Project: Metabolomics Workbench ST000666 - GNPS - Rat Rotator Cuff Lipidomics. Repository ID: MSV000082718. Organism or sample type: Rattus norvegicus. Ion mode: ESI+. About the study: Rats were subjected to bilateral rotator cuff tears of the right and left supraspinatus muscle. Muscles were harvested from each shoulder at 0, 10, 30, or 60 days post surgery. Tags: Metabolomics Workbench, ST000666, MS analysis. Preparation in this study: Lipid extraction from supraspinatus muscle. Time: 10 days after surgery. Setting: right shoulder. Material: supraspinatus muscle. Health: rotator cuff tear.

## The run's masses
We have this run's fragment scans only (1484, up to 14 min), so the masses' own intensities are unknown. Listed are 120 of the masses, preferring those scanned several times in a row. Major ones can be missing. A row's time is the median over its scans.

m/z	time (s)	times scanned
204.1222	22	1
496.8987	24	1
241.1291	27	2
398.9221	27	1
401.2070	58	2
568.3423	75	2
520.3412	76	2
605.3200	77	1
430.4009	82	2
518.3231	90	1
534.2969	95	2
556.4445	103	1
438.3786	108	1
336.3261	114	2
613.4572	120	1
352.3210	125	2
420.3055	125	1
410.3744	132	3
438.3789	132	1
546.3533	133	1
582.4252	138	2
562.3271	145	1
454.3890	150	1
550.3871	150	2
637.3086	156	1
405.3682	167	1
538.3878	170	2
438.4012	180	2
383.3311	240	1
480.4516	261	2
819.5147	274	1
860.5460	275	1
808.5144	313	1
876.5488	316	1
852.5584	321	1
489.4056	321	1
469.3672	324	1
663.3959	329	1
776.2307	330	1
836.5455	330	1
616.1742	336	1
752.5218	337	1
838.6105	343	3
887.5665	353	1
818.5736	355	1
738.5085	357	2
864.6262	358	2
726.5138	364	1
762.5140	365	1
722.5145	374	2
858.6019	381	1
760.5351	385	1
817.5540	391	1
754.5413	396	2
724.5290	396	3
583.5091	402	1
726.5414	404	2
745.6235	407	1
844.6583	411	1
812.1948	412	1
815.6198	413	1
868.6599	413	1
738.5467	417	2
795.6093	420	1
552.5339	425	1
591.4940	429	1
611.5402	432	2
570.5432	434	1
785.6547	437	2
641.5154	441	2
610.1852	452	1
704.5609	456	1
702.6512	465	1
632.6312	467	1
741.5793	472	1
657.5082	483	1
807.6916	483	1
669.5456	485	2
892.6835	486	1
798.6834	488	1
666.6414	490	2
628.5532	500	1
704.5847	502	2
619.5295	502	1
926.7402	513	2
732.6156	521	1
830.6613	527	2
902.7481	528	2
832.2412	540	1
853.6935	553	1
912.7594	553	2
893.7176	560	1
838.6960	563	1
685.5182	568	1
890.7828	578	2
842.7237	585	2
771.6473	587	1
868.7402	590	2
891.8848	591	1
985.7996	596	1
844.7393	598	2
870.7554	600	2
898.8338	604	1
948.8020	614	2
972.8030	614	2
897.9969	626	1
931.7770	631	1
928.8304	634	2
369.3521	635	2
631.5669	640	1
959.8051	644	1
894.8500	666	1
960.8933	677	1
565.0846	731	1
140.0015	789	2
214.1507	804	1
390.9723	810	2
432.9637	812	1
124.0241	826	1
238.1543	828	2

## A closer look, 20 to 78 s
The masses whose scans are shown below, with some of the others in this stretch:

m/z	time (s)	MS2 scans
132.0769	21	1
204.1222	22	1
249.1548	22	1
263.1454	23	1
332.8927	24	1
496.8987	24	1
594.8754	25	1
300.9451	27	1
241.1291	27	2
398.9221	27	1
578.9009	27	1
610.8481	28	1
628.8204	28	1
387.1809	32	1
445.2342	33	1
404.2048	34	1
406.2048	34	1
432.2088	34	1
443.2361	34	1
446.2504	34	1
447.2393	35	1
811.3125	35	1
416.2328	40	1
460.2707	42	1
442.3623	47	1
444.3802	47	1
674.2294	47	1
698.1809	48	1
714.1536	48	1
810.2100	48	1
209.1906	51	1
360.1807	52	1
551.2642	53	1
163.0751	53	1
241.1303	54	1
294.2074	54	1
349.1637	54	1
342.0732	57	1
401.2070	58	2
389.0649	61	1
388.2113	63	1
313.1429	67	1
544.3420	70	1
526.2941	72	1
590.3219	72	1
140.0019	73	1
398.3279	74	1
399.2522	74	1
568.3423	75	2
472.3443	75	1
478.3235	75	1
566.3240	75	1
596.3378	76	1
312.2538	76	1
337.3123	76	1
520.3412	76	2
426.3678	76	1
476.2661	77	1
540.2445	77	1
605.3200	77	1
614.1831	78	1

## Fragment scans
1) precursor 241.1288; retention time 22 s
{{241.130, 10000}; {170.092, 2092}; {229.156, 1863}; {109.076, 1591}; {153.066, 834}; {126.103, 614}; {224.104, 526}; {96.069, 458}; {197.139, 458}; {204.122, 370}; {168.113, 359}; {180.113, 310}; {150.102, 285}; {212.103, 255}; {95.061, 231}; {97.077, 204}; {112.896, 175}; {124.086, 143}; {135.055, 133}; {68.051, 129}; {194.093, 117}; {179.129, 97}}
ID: Likely Anserine, Cn1cncc1CC(NC(=O)CCN)C(=O)O (C10H16N4O3, [M+H]+). Class: Peptidomimetics.
Peaks: 241.130 = C10H17N4O3+ (precursor); 224.104 = C10H14N3O3+; 212.103 = C9H14N3O3+; 194.093 = C9H12N3O2+; 180.113 = C9H14N3O+; 179.129 = C9H15N4+; 170.092 = C7H12N3O2+ (*NC(Cc1cncn1C)C(=O)O); 168.113 = C8H14N3O+; 153.066 = C7H9N2O2+ (*C(Cc1cncn1C)C(=O)O); 150.102 = C8H12N3+; 135.055 = C7H7N2O+; 126.103 = C6H12N3+; 124.086 = C6H10N3+; 109.076 = C6H9N2+; 97.077 = C5H9N2+ (*Cc1cncn1C); 95.061 = C5H7N2+ (*Cc1cncn1C)
Possible structures for C10H16N4O3 [M+H]+ (probability): Anserine, Cn1cncc1CC(NC(=O)CCN)C(=O)O, p=0.86; none of these, p=0.14

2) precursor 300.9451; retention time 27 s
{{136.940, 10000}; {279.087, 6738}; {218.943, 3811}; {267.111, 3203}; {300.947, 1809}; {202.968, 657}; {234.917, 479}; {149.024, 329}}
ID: Reads as inorganic or metal-containing ion.

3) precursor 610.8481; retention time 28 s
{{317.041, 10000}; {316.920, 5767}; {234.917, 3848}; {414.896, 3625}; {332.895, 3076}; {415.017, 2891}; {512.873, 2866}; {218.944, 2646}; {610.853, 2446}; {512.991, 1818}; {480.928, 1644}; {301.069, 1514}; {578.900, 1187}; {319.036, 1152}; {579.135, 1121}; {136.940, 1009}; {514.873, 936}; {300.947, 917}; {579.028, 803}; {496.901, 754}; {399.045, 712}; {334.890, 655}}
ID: Reads as inorganic or metal-containing ion.

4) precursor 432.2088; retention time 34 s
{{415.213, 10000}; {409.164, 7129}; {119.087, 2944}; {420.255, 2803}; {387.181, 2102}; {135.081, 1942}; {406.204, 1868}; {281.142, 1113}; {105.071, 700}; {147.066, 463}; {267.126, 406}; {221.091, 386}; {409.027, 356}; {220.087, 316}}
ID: By mass alone: 135.081 C9H11O+, 119.087 C9H11+, 105.071 C8H9+.

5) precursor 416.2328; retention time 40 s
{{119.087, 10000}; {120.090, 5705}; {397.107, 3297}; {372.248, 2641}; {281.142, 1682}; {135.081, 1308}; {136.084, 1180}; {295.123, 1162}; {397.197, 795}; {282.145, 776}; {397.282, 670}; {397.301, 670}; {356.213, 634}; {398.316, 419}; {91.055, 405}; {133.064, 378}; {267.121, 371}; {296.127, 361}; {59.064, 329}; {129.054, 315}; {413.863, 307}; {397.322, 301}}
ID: By mass alone: 135.081 C9H11O+, 119.087 C9H11+.

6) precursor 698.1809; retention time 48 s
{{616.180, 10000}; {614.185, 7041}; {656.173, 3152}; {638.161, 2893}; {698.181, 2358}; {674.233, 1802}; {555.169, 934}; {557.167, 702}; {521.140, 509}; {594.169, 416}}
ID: Mass differences fit C2H2O to 656.173, C2H4O2 to 638.161.

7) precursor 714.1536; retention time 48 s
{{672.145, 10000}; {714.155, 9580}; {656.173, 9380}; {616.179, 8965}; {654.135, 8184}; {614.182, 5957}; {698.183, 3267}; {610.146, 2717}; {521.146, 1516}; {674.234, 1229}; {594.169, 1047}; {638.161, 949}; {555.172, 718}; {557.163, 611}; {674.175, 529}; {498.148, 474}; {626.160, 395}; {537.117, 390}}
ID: Mass differences fit C2H2O to 672.145, C2H4O2 to 654.135, H3PO4 to 616.179.

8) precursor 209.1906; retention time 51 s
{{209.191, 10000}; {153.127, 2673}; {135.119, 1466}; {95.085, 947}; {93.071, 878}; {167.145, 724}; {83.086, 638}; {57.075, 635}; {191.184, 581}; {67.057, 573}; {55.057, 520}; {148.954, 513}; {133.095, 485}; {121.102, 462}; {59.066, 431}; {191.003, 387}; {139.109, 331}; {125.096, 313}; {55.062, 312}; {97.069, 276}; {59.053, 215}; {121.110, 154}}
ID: Composition C14H25O+; not identified further.

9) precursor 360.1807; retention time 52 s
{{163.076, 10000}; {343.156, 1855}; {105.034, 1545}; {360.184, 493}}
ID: Tentatively Di(propylene glycol) dibenzoate, CC(COCC(C)OC(=O)c1ccccc1)OC(=O)c1ccccc1 or a related isomer (C20H22O5, [M+NH4]+).
Peaks: 360.184 = C20H26NO5+ (precursor); 343.156 = C20H23O5+; 163.076 = C10H11O2+; 105.034 = C7H5O+
Possible structures for C20H22O5 [M+NH4]+ (probability): Di(propylene glycol) dibenzoate, CC(COCC(C)OC(=O)c1ccccc1)OC(=O)c1ccccc1, p=0.40; 3-(3-benzoyloxypropoxy)propyl benzoate, O=C(OCCCOCCCOC(=O)c1ccccc1)c1ccccc1, p=0.08; 2-(2-benzoyloxypropoxy)propyl benzoate, CC(COC(=O)c1ccccc1)OCC(C)OC(=O)c1ccccc1, p=0.04; 2-(1-benzoyloxypropan-2-yloxy)propyl benzoate, CC(COC(=O)c1ccccc1)OC(C)COC(=O)c1ccccc1, p=0.03; none of these, p=0.45

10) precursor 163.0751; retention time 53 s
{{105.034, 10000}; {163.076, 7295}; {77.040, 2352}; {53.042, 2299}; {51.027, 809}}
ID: Tentative composition C10H11O2+. Possibly formed in the source.
Peaks: 163.076 = C10H11O2+ (precursor); 105.034 = C7H5O+

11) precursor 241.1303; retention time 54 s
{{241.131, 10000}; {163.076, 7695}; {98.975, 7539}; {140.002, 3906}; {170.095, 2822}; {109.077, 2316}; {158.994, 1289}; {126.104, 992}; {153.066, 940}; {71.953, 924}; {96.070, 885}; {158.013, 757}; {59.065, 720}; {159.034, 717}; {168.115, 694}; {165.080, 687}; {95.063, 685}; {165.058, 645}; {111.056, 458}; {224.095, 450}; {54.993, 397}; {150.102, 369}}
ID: Tentative composition C10H17N4O3+.

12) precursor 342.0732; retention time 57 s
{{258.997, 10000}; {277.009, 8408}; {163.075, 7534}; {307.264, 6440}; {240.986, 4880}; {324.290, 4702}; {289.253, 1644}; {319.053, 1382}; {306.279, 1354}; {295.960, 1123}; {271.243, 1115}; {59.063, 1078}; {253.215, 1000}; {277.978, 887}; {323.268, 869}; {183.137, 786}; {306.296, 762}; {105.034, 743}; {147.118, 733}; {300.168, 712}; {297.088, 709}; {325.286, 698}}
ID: By mass alone: 147.118 C11H15+.

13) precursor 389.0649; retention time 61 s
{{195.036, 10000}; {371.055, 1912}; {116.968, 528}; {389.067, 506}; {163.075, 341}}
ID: Possibly a dimer of the ion at 195.036. Mass differences fit H2O to 371.055.

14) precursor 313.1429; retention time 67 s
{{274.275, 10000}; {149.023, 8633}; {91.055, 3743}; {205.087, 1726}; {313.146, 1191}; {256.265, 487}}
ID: Likely Benzyl butyl phthalate, CCCCOC(=O)c1ccccc1C(=O)OCc1ccccc1 or a close isomer (C19H20O4, [M+H]+). Class: Benzene and substituted derivatives.
Peaks: 313.146 = C19H21O4+ (precursor); 205.087 = C12H13O3+; 149.023 = C8H5O3+; 91.055 = C7H7+

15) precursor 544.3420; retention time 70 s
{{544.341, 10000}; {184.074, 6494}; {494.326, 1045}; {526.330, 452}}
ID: Tentatively the lipid LPC 20:4 (C28H50NO7P, [M+H]+).
Peaks: 544.341 = C28H51NO7P+ (precursor); 526.330 = C28H49NO6P+; 494.326 = C24H49NO7P+; 184.074 = C5H15NO4P+

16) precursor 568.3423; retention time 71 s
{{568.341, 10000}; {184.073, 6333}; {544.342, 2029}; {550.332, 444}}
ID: Tentatively the lipid LPC 22:6 (C30H50NO7P, [M+H]+).
Peaks: 568.341 = C30H51NO7P+ (precursor); 550.332 = C30H49NO6P+; 184.073 = C5H15NO4P+

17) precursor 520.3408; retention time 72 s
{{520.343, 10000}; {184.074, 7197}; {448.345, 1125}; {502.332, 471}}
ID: Likely formula C26H50NO7P ([M+H]+, ion C26H51NO7P+). Class: Glycerophospholipids.
Peaks: 520.343 = C26H51NO7P+ (precursor); 502.332 = C26H49NO6P+; 184.074 = C5H15NO4P+

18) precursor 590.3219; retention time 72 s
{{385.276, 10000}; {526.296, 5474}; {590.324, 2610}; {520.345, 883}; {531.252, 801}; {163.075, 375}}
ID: Probably LPC 22:6, C30H50NO7P, as [M+Na]+.
Peaks: 590.324 = C30H50NNaO7P+ (precursor); 531.252 = C27H41NaO7P+; 526.296 = C27H45NO7P+; 385.276 = C25H37O3+

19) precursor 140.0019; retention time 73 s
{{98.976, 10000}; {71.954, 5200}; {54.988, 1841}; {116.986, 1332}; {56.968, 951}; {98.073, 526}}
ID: Reads as inorganic or metal-containing ion.

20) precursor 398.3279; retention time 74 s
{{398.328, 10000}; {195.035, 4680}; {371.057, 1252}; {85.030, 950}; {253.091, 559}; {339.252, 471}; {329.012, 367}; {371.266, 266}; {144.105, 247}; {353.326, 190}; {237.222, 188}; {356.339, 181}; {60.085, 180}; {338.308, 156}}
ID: Tentative composition C23H44NO4+. A better scan would help confirm this.

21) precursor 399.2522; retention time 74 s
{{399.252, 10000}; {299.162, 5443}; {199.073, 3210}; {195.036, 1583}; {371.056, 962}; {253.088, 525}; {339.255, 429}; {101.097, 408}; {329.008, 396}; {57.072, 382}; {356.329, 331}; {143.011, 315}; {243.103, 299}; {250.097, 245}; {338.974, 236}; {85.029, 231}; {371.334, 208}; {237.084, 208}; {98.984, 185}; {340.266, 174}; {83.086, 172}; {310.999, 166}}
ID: Tentatively Tri(butoxyethyl)phosphate, CCCCOCCOP(=O)(OCCOCCCC)OCCOCCCC (C18H39O7P, [M+H]+). Class: Organic phosphoric acids and derivatives.
Peaks: 399.252 = C18H40O7P+ (precursor); 299.162 = C12H28O6P+; 199.073 = C6H16O5P+; 143.011 = C2H8O5P+; 101.097 = C6H13O+; 85.029 = C4H5O2+
Possible structures for C18H39O7P [M+H]+ (probability): Tri(butoxyethyl)phosphate, CCCCOCCOP(=O)(OCCOCCCC)OCCOCCCC, p=0.67; tris[1-(2-methylpropoxy)ethyl] phosphate, CC(C)COC(C)OP(=O)(OC(C)OCC(C)C)OC(C)OCC(C)C, p=0.10; tris(1-propoxypropyl) phosphate, CCCOC(CC)OP(=O)(OC(CC)OCCC)OC(CC)OCCC, p=0.05; none of these, p=0.18

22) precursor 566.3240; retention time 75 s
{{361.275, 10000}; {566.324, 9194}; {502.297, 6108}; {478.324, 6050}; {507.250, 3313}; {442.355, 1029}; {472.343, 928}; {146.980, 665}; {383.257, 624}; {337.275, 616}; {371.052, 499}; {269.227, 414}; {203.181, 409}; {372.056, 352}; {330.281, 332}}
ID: Tentative composition C28H50NNaO7P+. Class: Glycerophospholipids.
Peaks: 566.324 = C28H50NNaO7P+ (precursor); 507.250 = C25H41NaO7P+; 502.297 = C25H45NO7P+; 478.324 = C28H47O4P+•; 472.343 = C27H47NNaO4+; 361.275 = C23H37O3+; 337.275 = C21H37O3+; 269.227 = C20H29+; 203.181 = C15H23+

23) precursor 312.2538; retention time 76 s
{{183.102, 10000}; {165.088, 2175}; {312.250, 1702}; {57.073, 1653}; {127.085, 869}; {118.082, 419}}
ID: Tentative composition C18H34NO3+.
Peaks: 183.102 = C10H15O3+

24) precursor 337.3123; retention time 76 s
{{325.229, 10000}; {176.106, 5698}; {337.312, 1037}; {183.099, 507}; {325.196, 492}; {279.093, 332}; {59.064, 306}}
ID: Tentative composition C22H41O2+. Possibly formed in the source. Much of the strong signal is not assigned to this ion.

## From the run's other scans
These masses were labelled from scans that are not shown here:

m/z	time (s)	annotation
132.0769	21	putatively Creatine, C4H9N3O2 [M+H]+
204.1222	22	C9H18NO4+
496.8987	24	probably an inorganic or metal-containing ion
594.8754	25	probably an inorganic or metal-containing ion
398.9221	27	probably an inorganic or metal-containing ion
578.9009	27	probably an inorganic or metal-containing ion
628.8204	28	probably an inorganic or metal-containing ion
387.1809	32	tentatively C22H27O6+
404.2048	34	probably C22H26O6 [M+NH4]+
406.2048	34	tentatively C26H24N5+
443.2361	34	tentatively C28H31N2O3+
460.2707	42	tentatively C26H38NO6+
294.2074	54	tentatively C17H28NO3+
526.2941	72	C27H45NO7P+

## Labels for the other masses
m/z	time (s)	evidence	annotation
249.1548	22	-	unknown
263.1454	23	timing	probably [2M+H]+ of the molecule that gives 132.0769 (putatively Creatine)
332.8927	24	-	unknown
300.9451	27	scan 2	probably an inorganic or metal-containing ion
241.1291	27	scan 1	likely Anserine, C10H16N4O3 [M+H]+
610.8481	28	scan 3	probably an inorganic or metal-containing ion
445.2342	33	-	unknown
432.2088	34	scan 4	unknown
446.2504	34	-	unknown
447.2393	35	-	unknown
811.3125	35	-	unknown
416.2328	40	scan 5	unknown
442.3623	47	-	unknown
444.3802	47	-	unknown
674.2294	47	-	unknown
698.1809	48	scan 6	unknown
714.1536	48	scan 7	unknown
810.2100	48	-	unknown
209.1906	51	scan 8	probably C14H25O+
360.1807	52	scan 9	tentatively Di(propylene glycol) dibenzoate or an isomer, C20H22O5 [M+NH4]+, usually a lab contaminant
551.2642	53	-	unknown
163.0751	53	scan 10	tentatively C10H11O2+
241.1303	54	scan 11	tentatively C10H17N4O3+
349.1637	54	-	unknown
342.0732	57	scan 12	unknown
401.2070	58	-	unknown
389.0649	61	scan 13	unknown
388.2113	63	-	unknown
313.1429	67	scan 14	likely Benzyl butyl phthalate or an isomer, C19H20O4 [M+H]+, usually a lab contaminant
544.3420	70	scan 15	tentatively LPC 20:4, C28H50NO7P [M+H]+
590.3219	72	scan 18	likely LPC 22:6, C30H50NO7P [M+Na]+
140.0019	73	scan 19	probably an inorganic or metal-containing ion
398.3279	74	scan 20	tentatively C23H44NO4+
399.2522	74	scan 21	tentatively Tri(butoxyethyl)phosphate, C18H39O7P [M+H]+, usually a lab contaminant
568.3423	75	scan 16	tentatively LPC 22:6, C30H50NO7P [M+H]+
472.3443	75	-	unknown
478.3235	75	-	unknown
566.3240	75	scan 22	tentatively C28H50NNaO7P+
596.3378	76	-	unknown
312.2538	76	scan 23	tentatively C18H34NO3+
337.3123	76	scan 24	tentatively C22H41O2+ (the spectrum may be mixed)
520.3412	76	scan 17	probably C26H50NO7P [M+H]+
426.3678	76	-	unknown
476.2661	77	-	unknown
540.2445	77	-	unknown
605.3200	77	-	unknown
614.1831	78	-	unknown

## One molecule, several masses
- At 21 s, 2 masses probably come from one molecule, putatively Creatine (C4H9N3O2): 132.0769 [M+H]+ and 263.1454 [2M+H]+.